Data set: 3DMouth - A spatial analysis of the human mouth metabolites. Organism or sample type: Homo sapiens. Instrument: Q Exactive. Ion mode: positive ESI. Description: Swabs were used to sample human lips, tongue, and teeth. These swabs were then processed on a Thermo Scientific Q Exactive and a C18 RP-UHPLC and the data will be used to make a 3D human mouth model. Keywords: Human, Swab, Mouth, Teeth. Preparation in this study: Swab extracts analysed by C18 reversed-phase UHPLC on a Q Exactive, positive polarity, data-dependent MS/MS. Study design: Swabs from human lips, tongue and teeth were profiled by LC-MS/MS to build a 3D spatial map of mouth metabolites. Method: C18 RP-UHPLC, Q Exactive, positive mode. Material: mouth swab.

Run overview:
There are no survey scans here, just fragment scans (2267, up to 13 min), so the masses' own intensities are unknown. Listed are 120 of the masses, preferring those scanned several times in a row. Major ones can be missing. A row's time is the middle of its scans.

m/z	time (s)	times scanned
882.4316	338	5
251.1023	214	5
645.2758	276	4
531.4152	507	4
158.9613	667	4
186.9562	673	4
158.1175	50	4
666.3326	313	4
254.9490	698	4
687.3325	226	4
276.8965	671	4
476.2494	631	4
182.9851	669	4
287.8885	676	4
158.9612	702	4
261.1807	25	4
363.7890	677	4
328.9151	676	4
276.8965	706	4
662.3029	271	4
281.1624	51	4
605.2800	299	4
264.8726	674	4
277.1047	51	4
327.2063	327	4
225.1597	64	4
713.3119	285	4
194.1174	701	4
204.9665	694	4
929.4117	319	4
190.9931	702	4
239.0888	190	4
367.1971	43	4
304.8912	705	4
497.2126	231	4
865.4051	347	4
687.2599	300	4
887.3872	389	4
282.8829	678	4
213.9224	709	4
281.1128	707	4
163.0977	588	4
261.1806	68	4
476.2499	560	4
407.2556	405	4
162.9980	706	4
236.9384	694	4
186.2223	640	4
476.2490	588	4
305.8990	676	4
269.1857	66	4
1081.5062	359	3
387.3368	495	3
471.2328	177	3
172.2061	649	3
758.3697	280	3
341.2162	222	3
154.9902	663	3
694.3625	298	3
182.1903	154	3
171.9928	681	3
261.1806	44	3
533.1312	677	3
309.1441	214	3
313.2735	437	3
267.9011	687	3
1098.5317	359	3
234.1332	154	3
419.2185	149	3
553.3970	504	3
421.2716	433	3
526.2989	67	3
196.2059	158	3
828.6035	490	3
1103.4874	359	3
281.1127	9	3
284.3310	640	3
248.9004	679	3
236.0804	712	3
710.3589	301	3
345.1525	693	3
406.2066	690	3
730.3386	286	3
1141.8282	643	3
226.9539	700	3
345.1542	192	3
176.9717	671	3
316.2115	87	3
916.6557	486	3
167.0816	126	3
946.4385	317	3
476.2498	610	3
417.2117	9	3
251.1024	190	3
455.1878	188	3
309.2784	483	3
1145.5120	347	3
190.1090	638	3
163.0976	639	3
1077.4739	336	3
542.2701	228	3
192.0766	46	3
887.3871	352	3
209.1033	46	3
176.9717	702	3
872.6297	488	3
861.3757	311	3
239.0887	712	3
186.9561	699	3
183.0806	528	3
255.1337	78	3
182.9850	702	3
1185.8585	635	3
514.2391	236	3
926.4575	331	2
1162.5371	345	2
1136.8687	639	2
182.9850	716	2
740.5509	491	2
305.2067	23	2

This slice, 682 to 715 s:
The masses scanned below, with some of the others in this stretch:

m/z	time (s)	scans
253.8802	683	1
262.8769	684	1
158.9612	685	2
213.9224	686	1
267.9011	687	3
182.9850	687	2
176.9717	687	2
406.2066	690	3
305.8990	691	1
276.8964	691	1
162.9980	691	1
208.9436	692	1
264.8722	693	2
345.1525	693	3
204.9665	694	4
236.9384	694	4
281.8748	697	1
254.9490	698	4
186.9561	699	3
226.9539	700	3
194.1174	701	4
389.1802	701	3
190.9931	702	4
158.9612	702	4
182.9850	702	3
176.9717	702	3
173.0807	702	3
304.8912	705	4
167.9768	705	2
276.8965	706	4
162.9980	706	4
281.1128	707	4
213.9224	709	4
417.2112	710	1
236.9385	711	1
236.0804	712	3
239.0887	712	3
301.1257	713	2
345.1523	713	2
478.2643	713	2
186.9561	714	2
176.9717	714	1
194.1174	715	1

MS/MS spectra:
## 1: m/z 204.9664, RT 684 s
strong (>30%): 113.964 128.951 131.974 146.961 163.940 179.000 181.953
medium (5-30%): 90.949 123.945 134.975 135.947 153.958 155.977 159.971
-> Likely inorganic or metal-containing ion.

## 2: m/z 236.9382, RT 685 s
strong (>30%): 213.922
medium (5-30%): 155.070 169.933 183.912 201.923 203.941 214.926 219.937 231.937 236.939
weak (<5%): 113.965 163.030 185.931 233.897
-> Likely inorganic or metal-containing ion.

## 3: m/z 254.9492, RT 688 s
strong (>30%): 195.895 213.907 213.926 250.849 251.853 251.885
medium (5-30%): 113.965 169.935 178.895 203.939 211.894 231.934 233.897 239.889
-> Likely inorganic or metal-containing ion.

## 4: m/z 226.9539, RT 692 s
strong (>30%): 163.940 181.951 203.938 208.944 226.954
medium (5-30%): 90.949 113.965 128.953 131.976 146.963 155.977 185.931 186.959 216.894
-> Likely salt cluster ion.

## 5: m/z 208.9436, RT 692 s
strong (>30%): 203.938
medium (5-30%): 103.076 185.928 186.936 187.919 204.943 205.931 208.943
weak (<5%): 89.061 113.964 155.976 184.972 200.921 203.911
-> Likely inorganic or metal-containing ion.

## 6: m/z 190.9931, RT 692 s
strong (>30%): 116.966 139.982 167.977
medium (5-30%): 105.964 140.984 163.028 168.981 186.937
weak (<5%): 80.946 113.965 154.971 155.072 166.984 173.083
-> Likely inorganic or metal-containing ion.

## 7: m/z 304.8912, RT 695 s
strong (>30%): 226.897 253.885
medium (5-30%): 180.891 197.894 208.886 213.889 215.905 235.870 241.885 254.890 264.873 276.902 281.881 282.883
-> Likely inorganic or metal-containing ion.

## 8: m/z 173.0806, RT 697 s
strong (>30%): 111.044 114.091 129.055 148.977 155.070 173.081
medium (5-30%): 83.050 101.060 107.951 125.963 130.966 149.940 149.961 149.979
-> The ion is C8H13O4+. May be an in-source fragment.
Peak formulas, by exact mass: m/z 83.050 C5H7O+ (loss of C3H6O3); m/z 101.060 C5H9O2+ (loss of C3H4O2); m/z 111.044 C6H7O2+ (loss of C2H6O2); m/z 129.055 C6H9O3+ (loss of C2H4O)

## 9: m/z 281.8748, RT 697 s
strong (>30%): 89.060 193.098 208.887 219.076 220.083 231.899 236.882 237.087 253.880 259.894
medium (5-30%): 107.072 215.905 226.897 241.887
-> Likely inorganic or metal-containing ion.

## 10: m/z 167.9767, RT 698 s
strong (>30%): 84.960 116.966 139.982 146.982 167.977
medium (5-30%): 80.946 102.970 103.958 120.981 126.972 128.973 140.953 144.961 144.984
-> Likely inorganic or metal-containing ion.

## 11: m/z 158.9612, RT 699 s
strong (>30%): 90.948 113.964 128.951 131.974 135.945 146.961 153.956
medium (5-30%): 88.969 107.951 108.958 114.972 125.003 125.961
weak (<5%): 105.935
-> Likely inorganic or metal-containing ion.

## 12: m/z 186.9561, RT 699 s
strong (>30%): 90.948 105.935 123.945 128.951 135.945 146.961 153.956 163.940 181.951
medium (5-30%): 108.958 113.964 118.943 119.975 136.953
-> Likely inorganic or metal-containing ion.

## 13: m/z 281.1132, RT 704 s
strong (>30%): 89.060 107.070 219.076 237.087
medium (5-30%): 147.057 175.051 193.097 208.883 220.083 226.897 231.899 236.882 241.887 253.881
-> By mass alone: 107.070 C4H11O3+, 89.060 C4H9O2+. Tentative formulas, best first: C13H17N2O5+ 0.47.

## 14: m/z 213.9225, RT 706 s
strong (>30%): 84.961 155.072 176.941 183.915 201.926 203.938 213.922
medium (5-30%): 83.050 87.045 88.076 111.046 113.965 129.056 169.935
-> Likely iron adduct ion: FeC5H3N2O2Cl+.

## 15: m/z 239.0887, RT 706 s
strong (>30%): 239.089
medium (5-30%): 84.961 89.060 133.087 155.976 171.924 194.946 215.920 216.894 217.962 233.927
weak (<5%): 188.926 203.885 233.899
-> The ion is C10H16NaO5+. Another ion of the same compound would help confirm this.

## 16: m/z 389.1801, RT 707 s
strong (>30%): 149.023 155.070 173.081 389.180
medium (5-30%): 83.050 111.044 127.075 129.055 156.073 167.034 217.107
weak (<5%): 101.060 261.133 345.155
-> [M+H]+ of C18H28O9; best candidate, uncertain: 1,4,7,14,17-pentaoxacyclotricosane-8,13,18,23-tetrone, O=C1CCCCC(=O)OCCOC(=O)CCCCC(=O)OCCOCCO1.
Structure candidates for C18H28O9 [M+H]+, most likely first: 1,4,7,14,17-pentaoxacyclotricosane-8,13,18,23-tetrone, O=C1CCCCC(=O)OCCOC(=O)CCCCC(=O)OCCOCCO1 0.65; something else 0.35
Peak formulas, by exact mass: m/z 83.050 C5H7O+; m/z 111.044 C6H7O2+; m/z 127.075 C7H11O2+; m/z 129.055 C6H9O3+; m/z 149.023 C8H5O3+; m/z 167.034 C8H7O4+; m/z 217.107 C10H17O5+; m/z 261.133 C12H21O6+; m/z 345.155 C16H25O8+ (loss of C2H4O); m/z 389.180 precursor

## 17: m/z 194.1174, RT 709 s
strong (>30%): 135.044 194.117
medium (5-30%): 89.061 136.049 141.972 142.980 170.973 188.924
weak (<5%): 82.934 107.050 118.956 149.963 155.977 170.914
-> The ion is C11H16NO2+.

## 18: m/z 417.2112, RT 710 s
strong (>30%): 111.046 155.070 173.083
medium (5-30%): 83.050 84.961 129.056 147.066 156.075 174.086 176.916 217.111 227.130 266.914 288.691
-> By mass alone: 129.056 C6H9O3+, 83.050 C5H7O+.

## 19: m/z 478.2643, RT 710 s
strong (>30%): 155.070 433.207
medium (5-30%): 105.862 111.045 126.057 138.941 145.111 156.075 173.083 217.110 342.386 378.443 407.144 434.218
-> Mass differences fit C2H7N to 433.207. By mass alone: 111.045 C6H7O2+. Tentative formulas, best first: C22H40NO10+ 0.43.

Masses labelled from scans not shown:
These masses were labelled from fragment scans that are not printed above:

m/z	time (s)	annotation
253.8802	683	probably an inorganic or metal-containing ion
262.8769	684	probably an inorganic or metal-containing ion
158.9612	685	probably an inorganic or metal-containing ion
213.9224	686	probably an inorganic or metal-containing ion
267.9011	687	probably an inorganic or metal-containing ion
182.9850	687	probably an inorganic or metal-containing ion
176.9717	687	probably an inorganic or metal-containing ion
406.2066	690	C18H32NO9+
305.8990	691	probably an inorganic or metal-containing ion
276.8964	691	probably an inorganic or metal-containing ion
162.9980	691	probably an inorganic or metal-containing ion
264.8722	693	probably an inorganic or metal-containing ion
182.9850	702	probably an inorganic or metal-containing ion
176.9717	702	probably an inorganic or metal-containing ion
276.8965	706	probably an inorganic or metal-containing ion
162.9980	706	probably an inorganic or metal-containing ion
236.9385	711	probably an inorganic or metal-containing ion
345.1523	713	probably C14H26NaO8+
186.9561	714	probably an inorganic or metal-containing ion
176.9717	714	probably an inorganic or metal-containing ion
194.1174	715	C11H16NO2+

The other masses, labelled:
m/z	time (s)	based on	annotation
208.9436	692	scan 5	probably an inorganic or metal-containing ion
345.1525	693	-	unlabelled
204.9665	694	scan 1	probably an inorganic or metal-containing ion
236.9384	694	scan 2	probably an inorganic or metal-containing ion
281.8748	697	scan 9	probably an inorganic or metal-containing ion
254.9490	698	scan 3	probably an inorganic or metal-containing ion
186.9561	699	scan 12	probably an inorganic or metal-containing ion
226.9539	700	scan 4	probably a salt cluster ion
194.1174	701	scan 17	probably C11H16NO2+
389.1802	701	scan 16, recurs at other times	tentatively 1,4,7,14,17-pentaoxacyclotricosane-8,13,18,23-tetrone, C18H28O9 [M+H]+, usually a lab contaminant (perhaps background, or a peak's tail)
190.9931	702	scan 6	probably an inorganic or metal-containing ion
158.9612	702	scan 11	probably an inorganic or metal-containing ion
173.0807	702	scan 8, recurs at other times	C8H13O4+ (perhaps background, or a peak's tail)
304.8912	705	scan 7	probably an inorganic or metal-containing ion
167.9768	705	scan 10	probably an inorganic or metal-containing ion
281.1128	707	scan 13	unlabelled
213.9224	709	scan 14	probably an iron adduct ion
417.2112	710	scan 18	unlabelled
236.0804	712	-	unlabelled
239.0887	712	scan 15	probably C10H16NaO5+
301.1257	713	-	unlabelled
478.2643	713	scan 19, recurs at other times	unlabelled (perhaps background, or a peak's tail)